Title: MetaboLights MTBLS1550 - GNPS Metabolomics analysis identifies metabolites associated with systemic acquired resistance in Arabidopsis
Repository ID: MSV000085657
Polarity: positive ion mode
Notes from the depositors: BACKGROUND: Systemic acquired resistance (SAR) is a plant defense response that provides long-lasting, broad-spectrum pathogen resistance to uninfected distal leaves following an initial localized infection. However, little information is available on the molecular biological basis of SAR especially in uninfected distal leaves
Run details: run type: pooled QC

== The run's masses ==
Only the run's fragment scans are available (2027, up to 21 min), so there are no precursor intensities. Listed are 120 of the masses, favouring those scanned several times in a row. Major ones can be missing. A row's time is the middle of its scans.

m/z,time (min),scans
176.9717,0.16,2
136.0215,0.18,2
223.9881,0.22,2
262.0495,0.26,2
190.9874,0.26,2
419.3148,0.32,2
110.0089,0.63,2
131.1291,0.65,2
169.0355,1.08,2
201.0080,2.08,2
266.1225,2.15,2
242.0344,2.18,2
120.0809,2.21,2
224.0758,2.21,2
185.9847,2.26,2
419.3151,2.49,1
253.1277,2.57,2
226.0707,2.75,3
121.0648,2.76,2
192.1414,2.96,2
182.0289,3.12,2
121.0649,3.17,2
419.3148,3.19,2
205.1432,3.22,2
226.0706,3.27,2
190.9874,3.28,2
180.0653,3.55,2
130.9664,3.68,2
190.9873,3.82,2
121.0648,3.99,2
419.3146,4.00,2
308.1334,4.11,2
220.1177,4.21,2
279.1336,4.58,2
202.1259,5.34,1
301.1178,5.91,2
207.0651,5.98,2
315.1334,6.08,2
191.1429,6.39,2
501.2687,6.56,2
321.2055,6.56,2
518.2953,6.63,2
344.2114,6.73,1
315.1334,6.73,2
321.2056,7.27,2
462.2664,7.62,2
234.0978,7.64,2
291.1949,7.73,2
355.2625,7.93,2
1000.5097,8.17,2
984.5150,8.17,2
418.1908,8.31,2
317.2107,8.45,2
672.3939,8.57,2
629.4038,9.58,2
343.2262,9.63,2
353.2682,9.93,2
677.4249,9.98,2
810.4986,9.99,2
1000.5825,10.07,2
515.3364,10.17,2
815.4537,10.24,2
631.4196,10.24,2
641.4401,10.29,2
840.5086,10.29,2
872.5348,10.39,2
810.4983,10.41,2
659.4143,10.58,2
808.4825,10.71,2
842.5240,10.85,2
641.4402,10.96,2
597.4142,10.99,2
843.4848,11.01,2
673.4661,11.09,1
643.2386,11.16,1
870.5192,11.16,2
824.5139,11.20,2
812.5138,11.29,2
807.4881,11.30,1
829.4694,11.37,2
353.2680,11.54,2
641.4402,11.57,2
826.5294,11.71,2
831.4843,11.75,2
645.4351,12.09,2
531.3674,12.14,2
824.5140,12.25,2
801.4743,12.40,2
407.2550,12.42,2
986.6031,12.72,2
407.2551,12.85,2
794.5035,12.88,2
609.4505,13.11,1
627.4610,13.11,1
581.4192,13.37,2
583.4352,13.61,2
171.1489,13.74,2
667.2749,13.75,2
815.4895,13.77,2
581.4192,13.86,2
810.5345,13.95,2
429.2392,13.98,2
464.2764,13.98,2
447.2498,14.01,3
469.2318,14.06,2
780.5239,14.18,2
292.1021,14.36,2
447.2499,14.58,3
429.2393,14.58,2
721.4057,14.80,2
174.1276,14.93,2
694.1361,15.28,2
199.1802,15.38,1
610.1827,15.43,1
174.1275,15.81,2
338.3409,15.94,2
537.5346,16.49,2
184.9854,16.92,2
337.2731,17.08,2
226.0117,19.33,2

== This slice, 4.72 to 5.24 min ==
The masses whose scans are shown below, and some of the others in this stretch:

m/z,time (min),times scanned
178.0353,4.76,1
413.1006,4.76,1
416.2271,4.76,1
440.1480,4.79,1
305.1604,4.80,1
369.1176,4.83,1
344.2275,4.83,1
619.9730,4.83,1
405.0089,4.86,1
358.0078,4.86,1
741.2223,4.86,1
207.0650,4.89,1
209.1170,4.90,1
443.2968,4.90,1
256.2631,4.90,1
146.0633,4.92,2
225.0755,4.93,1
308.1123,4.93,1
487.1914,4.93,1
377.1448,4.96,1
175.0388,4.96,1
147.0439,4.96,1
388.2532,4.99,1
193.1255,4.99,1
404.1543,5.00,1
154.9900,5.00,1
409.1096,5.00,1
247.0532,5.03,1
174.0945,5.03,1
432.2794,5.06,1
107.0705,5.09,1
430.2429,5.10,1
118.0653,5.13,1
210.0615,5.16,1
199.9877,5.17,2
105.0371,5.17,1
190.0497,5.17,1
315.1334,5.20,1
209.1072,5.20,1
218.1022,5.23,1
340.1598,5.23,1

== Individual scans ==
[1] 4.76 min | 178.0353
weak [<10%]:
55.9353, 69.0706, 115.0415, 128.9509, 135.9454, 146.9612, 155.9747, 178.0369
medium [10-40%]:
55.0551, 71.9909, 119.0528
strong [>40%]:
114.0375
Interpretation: Likely sulforaphane, C[S+]([O-])CCCCN=C=S (C6H11NOS2, [M+H]+).
Structure candidates for C6H11NOS2 [M+H]+, most likely first: sulforaphane, C[S+]([O-])CCCCN=C=S (0.74); other (0.26)
Annotated peaks: 178.0369 = C6H12NOS2+ (precursor); 119.0528 = C5H11OS+ (piece *CCCC[S+](C)[O-]); 114.0375 = C5H8NS+ (piece *CCCCN=C=S); 71.9909 = C2H2NS+; 69.0706 = C5H9+; 55.0551 = C4H7+

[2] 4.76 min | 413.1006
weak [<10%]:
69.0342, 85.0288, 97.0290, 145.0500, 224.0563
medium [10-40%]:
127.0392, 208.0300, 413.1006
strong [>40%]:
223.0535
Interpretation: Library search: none. Candidate ion formulas, none certain: C17H21N2O8S+ 0.88. The first would be C17H20N2O8S as [M+H]+. Assuming C17H21N2O8S+: fragments: 223.0535 C10H11N2O2S+, 127.0392 C6H7O3+, 97.0290 C5H5O2+, 85.0288 C4H5O2+, 69.0342 C4H5O+.

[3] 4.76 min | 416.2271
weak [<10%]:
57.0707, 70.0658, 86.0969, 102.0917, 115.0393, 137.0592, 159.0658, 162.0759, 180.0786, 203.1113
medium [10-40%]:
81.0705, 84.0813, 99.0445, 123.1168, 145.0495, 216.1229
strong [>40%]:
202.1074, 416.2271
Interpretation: Ion C20H34NO8+, likely [M+H]+ of C20H33NO8; structure open.
Annotated peaks: 416.2271 = C20H34NO8+ (precursor); 216.1229 = C10H18NO4+; 202.1074 = C9H16NO4+; 159.0658 = C7H11O4+; 145.0495 = C6H9O4+; 137.0592 = C8H9O2+; 123.1168 = C9H15+; 115.0393 = C5H7O3+; 102.0917 = C5H12NO+; 99.0445 = C5H7O2+; 86.0969 = C5H12N+; 84.0813 = C5H10N+; 81.0705 = C6H9+; 70.0658 = C4H8N+

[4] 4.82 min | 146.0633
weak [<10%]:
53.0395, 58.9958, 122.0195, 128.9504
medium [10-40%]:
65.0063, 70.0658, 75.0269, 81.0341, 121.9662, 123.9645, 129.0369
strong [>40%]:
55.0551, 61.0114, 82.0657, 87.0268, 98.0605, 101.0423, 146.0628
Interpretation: Tentatively 5-methylsulfinylpentyl nitrile, C[S+]([O-])CCCCC#N (C6H11NOS, [M+H]+). Likely class: Sulfoxides.
Structure candidates for C6H11NOS [M+H]+, most likely first: 5-methylsulfinylpentyl nitrile, C[S+]([O-])CCCCC#N (0.65); other (0.35)
Annotated peaks: 146.0628 = C6H12NOS+ (precursor); 129.0369 = C6H9OS+ loss of NH3; 101.0423 = C5H9S+ loss of CH3NO; 98.0605 = C5H8NO+ loss of CH4S; 87.0268 = C4H7S+ loss of C2H5NO; 82.0657 = C5H8N+ loss of CH4OS; 81.0341 = C5H5O+; 75.0269 = C3H7S+ loss of C3H5NO; 70.0658 = C4H8N+ loss of C2H4OS; 65.0063 = CH5OS+ loss of C5H7N; 61.0114 = C2H5S+ loss of C4H7NO; 58.9958 = C2H3S+ loss of C4H9NO; 55.0551 = C4H7+ loss of C2H5NOS; 53.0395 = C4H5+ loss of C2H7NOS

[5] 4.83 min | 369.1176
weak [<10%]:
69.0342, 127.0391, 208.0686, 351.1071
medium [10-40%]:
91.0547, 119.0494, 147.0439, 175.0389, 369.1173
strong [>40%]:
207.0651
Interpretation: The ion is C17H21O9+.
Structure candidates for C17H22O10 [M+H-H2O]+, most likely first: COc1cc(C=CC(=O)OC2C(O)C(O)OC(CO)C2O)cc(OC)c1O (0.06); Sinapoylhexoside, COc1cc(C=CC(=O)OC2OC(CO)C(O)C(O)C2O)cc(OC)c1O (0.05); COc1cc(C=CC(=O)OCC2OC(O)C(O)C(O)C2O)cc(OC)c1O (0.04); other (0.85)
Annotated peaks: 369.1173 = C17H21O9+ (precursor); 351.1071 = C17H19O8+ loss of H2O; 207.0651 = C11H11O4+; 175.0389 = C10H7O3+; 147.0439 = C9H7O2+; 127.0391 = C6H7O3+; 119.0494 = C8H7O+; 91.0547 = C7H7+; 69.0342 = C4H5O+

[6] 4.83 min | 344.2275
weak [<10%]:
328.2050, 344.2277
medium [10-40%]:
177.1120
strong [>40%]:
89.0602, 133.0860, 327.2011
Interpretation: [M+NH4]+ of C14H30O8: heptaethylene glycol, OCCOCCOCCOCCOCCOCCOCCO. Likely class: Organooxygen compounds.
Structure candidates for C14H30O8 [M+NH4]+, most likely first: heptaethylene glycol, OCCOCCOCCOCCOCCOCCOCCO (0.95); other (0.05)
Annotated peaks: 344.2277 = C14H34NO8+ (precursor); 327.2011 = C14H31O8+ loss of NH3; 177.1120 = C8H17O4+ (piece *CCOCCOCCOCCO); 133.0860 = C6H13O3+ (piece *CCOCCOCCO); 89.0602 = C4H9O2+ (piece *CCOCCO)

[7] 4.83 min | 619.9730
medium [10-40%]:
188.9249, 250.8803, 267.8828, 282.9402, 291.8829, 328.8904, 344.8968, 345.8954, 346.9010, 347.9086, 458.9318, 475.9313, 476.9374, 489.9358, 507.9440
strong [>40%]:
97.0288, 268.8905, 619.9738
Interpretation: Reads as inorganic or metal-containing ion.

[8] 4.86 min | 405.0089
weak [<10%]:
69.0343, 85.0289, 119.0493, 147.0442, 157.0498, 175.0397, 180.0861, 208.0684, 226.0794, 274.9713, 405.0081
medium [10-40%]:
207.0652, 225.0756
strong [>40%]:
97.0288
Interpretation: Tentatively Uridine 5'-diphosphate, O=c1ccn(C2OC(COP(=O)(O)OP(=O)(O)O)C(O)C2O)c(=O)[nH]1 (C9H14N2O12P2, [M+H]+).
Structure candidates for C9H14N2O12P2 [M+H]+, most likely first: Uridine 5'-diphosphate, O=c1ccn(C2OC(COP(=O)(O)OP(=O)(O)O)C(O)C2O)c(=O)[nH]1 (0.59); O=c1cc(P(=O)(O)O)n(C2OC(COP(=O)(O)O)C(O)C2O)c(=O)[nH]1 (0.05); other (0.36)
Annotated peaks: 405.0081 = C9H15N2O12P2+ (precursor); 157.0498 = C7H9O4+; 97.0288 = C5H5O2+; 69.0343 = C4H5O+

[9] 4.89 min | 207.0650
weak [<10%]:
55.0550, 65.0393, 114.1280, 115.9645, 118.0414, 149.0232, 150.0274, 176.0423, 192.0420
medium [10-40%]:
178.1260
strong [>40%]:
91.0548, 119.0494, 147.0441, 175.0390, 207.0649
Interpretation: The ion is C11H11O4+. Likely class: Cinnamic acids and derivatives. Possibly formed in the source.
Annotated peaks: 207.0649 = C11H11O4+ (precursor); 175.0390 = C10H7O3+ loss of CH4O; 149.0232 = C8H5O3+ loss of C3H6O; 147.0441 = C9H7O2+ loss of C2H4O2; 119.0494 = C8H7O+ loss of C3H4O3; 91.0548 = C7H7+; 55.0550 = C4H7+

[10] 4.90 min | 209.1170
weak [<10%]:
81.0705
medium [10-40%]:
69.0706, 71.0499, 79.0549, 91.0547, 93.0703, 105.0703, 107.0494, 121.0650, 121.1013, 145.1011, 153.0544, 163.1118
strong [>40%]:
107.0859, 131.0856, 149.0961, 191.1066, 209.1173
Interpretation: Tentatively 12-hydroxyjasmonic acid, O=C(O)CC1CCC(=O)C1CC=CCCO or a related isomer (C12H18O4, [M+H-H2O]+).
Structure candidates for C12H18O4 [M+H-H2O]+, most likely first: 12-hydroxyjasmonic acid, O=C(O)CC1CCC(=O)C1CC=CCCO (0.23); 4'-hydroxyjasmonic acid, CC(O)C=CCC1C(=O)CCC1CC(=O)O (0.06); other (0.71)
Annotated peaks: 209.1173 = C12H17O3+ (precursor); 191.1066 = C12H15O2+ loss of H2O; 163.1118 = C11H15O+ loss of CH2O2; 153.0544 = C8H9O3+ loss of C4H8; 149.0961 = C10H13O+ loss of C2H4O2; 145.1011 = C11H13+ loss of CH2O2 + H2O; 131.0856 = C10H11+ loss of C2H6O3; 121.1013 = C9H13+ loss of C3H4O3; 121.0650 = C8H9O+ loss of C4H8O2; 107.0859 = C8H11+; 107.0494 = C7H7O+; 105.0703 = C8H9+; 93.0703 = C7H9+; 91.0547 = C7H7+; 81.0705 = C6H9+; 79.0549 = C6H7+; 71.0499 = C4H7O+; 69.0706 = C5H9+

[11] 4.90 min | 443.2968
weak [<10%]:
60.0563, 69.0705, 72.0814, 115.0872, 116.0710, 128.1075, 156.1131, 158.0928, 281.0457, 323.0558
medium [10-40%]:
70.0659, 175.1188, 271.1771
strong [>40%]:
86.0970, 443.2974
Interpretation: Ion C20H39N6O5+, likely [M+H]+ of C20H38N6O5; structure open.
Annotated peaks: 443.2974 = C20H39N6O5+ (precursor); 271.1771 = C12H23N4O3+; 175.1188 = C6H15N4O2+; 156.1131 = C7H14N3O+; 128.1075 = C7H14NO+; 116.0710 = C5H10NO2+; 86.0970 = C5H12N+; 72.0814 = C4H10N+; 70.0659 = C4H8N+; 69.0705 = C5H9+

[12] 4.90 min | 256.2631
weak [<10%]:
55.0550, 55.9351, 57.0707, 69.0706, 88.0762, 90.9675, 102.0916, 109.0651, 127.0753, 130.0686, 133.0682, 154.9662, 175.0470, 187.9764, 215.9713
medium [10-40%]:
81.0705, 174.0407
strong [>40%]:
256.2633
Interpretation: Ion C16H34NO+, likely [M+H]+ of C16H33NO; structure open.

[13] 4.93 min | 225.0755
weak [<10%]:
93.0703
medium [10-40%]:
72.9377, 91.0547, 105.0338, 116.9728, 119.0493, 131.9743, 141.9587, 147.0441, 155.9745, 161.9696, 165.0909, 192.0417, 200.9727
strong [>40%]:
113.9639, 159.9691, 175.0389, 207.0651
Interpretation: Tentatively Sinapic acid, COc1cc(C=CC(=O)O)cc(OC)c1O (C11H12O5, [M+H]+).
Structure candidates for C11H12O5 [M+H]+, most likely first: Sinapic acid, COc1cc(C=CC(=O)O)cc(OC)c1O (0.56); Garjasmin, COC(=O)C1=COC2OCC3(O)C=CC1C23 (0.06); other (0.38)
Annotated peaks: 207.0651 = C11H11O4+ loss of H2O; 192.0417 = C10H8O4+•; 175.0389 = C10H7O3+; 147.0441 = C9H7O2+ loss of C2H6O3; 119.0493 = C8H7O+; 105.0338 = C7H5O+; 93.0703 = C7H9+; 91.0547 = C7H7+

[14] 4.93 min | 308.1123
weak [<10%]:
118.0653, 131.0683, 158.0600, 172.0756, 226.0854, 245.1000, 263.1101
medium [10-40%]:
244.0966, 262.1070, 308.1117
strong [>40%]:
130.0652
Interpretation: Ion C15H18NO6+, likely [M+H]+ of C15H17NO6; structure open.
Annotated peaks: 308.1117 = C15H18NO6+ (precursor); 244.0966 = C14H14NO3+ loss of CH2O2 + H2O; 158.0600 = C10H8NO+; 130.0652 = C9H8N+; 118.0653 = C8H8N+

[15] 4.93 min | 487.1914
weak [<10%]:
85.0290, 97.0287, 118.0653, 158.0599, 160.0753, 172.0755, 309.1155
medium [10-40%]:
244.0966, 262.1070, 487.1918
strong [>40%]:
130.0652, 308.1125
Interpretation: Ion C21H31N2O11+, likely [M+NH4]+ of C21H27NO11; structure open.

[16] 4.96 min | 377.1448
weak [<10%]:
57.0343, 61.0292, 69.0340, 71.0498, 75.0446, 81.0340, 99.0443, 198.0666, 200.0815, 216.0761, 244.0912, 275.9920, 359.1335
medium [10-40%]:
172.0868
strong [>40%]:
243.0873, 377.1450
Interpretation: [M+H]+, C17H20N4O6, Cc1cc2nc3c(=O)[nH]c(=O)nc-3n(CC(O)C(O)C(O)CO)c2cc1C, Riboflavin [level 2]. Class: Organoheterocyclic compounds / Pteridines and derivatives.
Annotated peaks: 377.1450 = C17H21N4O6+ (precursor); 198.0666 = C11H8N3O+; 172.0868 = C10H10N3+; 99.0443 = C5H7O2+; 81.0340 = C5H5O+; 75.0446 = C3H7O2+; 71.0498 = C4H7O+; 69.0340 = C4H5O+; 61.0292 = C2H5O2+; 57.0343 = C3H5O+

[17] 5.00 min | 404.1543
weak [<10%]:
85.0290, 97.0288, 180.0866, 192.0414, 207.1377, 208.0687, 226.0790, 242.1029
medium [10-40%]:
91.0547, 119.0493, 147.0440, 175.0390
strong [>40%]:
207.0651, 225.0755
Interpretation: The ion is C17H26NO10+. Likely class: Organooxygen compounds.
Annotated peaks: 225.0755 = C11H13O5+; 207.1377 = C13H19O2+; 207.0651 = C11H11O4+; 180.0866 = C6H14NO5+; 175.0390 = C10H7O3+; 147.0440 = C9H7O2+; 119.0493 = C8H7O+; 97.0288 = C5H5O2+; 91.0547 = C7H7+; 85.0290 = C4H5O2+

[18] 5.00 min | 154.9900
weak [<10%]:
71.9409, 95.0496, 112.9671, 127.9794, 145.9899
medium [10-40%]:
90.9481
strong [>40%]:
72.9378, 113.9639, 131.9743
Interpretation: Reads as inorganic or metal-containing ion.

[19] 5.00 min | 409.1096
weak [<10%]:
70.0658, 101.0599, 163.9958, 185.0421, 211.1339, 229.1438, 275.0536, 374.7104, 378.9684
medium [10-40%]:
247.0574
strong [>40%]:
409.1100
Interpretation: Ion C17H22NaO10+, likely [M+Na]+ of C17H22O10; structure open.
Annotated peaks: 409.1100 = C17H22NaO10+ (precursor); 275.0536 = C12H12NaO6+; 247.0574 = C11H12NaO5+; 211.1339 = C12H19O3+; 185.0421 = C6H10NaO5+; 101.0599 = C5H9O2+

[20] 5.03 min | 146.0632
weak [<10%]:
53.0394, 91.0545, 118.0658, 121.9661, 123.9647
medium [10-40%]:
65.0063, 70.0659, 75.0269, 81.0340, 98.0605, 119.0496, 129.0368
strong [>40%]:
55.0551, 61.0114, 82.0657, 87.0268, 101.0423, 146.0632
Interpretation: Tentatively 5-methylsulfinylpentyl nitrile, C[S+]([O-])CCCCC#N (C6H11NOS, [M+H]+). Likely class: Sulfoxides.
Structure candidates for C6H11NOS [M+H]+, most likely first: 5-methylsulfinylpentyl nitrile, C[S+]([O-])CCCCC#N (0.65); other (0.35)
Annotated peaks: 146.0632 = C6H12NOS+ (precursor); 129.0368 = C6H9OS+ loss of NH3; 101.0423 = C5H9S+ loss of CH3NO; 98.0605 = C5H8NO+ loss of CH4S; 87.0268 = C4H7S+ loss of C2H5NO; 82.0657 = C5H8N+ loss of CH4OS; 81.0340 = C5H5O+; 75.0269 = C3H7S+ loss of C3H5NO; 70.0659 = C4H8N+ loss of C2H4OS; 65.0063 = CH5OS+ loss of C5H7N; 61.0114 = C2H5S+ loss of C4H7NO; 55.0551 = C4H7+ loss of C2H5NOS; 53.0394 = C4H5+ loss of C2H7NOS

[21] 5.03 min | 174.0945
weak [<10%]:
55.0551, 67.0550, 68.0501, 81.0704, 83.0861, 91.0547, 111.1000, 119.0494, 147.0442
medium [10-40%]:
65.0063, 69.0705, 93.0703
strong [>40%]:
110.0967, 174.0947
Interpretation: The ion is C8H16NOS+.
Annotated peaks: 174.0947 = C8H16NOS+ (precursor); 110.0967 = C7H12N+ loss of CH4OS; 93.0703 = C7H9+; 91.0547 = C7H7+; 83.0861 = C6H11+ loss of C2H5NOS; 81.0704 = C6H9+ loss of C2H7NOS; 69.0705 = C5H9+; 68.0501 = C4H6N+; 67.0550 = C5H7+; 65.0063 = CH5OS+; 55.0551 = C4H7+

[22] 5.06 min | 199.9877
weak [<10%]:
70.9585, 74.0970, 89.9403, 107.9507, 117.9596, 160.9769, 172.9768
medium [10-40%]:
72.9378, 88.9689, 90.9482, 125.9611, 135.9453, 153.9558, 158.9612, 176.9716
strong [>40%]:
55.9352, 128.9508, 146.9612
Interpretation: Reads as inorganic or metal-containing ion.

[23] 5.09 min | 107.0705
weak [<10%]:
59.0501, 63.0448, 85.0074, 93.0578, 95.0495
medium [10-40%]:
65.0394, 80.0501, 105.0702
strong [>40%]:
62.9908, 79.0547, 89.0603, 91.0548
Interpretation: Likely Diethylene glycol, OCCOCCO (C4H10O3, [M+H]+).

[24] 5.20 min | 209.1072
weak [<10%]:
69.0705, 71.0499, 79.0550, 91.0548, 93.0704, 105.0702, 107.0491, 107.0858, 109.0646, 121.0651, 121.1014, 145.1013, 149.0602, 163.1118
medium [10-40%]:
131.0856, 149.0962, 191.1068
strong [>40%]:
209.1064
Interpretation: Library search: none. Formula: undetermined. Fragments with one fitting formula: 105.0702 C8H9+, 93.0704 C7H9+, 91.0548 C7H7+, 79.0550 C6H7+, 69.0705 C5H9+. Commonly read as 91.0548 (benzyl or tropylium), though other structures fit.

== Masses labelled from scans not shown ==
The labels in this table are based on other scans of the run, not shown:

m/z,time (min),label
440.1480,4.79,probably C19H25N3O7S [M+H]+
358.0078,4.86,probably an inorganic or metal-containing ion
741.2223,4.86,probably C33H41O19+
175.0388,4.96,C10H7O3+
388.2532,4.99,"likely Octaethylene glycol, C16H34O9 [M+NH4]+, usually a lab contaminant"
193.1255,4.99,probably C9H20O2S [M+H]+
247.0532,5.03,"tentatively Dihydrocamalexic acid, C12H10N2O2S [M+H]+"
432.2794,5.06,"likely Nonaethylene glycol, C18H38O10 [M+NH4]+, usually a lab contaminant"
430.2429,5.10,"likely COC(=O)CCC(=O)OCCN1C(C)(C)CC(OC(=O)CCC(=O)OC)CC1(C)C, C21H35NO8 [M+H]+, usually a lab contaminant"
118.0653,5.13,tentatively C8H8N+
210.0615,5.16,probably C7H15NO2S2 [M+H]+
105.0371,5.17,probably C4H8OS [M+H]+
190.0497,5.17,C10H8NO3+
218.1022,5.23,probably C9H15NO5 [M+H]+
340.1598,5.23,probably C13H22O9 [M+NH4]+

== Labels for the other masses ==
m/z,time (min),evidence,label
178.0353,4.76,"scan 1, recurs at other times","likely sulforaphane, C6H11NOS2 [M+H]+ (perhaps background, or a peak's tail)"
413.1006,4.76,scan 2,not assigned
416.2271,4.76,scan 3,probably C20H33NO8 [M+H]+
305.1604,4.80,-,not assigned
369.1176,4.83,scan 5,C17H21O9+
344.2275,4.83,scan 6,"heptaethylene glycol, C14H30O8 [M+NH4]+, usually a lab contaminant"
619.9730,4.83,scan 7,probably an inorganic or metal-containing ion
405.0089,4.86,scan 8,"tentatively Uridine 5'-diphosphate, C9H14N2O12P2 [M+H]+"
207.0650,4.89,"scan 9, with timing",probably [M+H-H2O]+ of the molecule that gives 225.0755 (tentatively Sinapic acid)
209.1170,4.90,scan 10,"tentatively 12-hydroxyjasmonic acid or an isomer, C12H18O4 [M+H-H2O]+"
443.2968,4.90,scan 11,probably C20H38N6O5 [M+H]+
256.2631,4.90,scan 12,probably C16H33NO [M+H]+
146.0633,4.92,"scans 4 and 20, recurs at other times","tentatively 5-methylsulfinylpentyl nitrile, C6H11NOS [M+H]+ (perhaps background, or a peak's tail)"
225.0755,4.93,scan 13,"tentatively Sinapic acid, C11H12O5 [M+H]+"
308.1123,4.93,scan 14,probably C15H17NO6 [M+H]+
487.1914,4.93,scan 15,probably C21H27NO11 [M+NH4]+
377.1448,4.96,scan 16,"putatively Riboflavin, C17H20N4O6 [M+H]+"
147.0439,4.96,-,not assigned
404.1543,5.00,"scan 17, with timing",probably [M+NH4]+ of the molecule that gives 409.1096 (C17H22O10)
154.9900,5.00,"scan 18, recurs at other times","probably an inorganic or metal-containing ion (perhaps background, or a peak's tail)"
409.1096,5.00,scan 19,probably C17H22O10 [M+Na]+
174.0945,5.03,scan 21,C8H16NOS+
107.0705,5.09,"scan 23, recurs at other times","likely Diethylene glycol, C4H10O3 [M+H]+, usually a lab contaminant (perhaps background, or a peak's tail)"
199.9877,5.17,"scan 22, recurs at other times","probably an inorganic or metal-containing ion (perhaps background, or a peak's tail)"
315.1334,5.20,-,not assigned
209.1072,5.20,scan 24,not assigned

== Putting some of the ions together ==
- At 4.93 min, 2 masses probably come from one molecule, tentatively Sinapic acid (C11H12O5): 225.0755 [M+H]+ and 207.0650 [M+H-H2O]+.
- At 5.00 min, 2 masses probably come from one molecule, C17H22O10: 409.1096 [M+Na]+ and 404.1543 [M+NH4]+.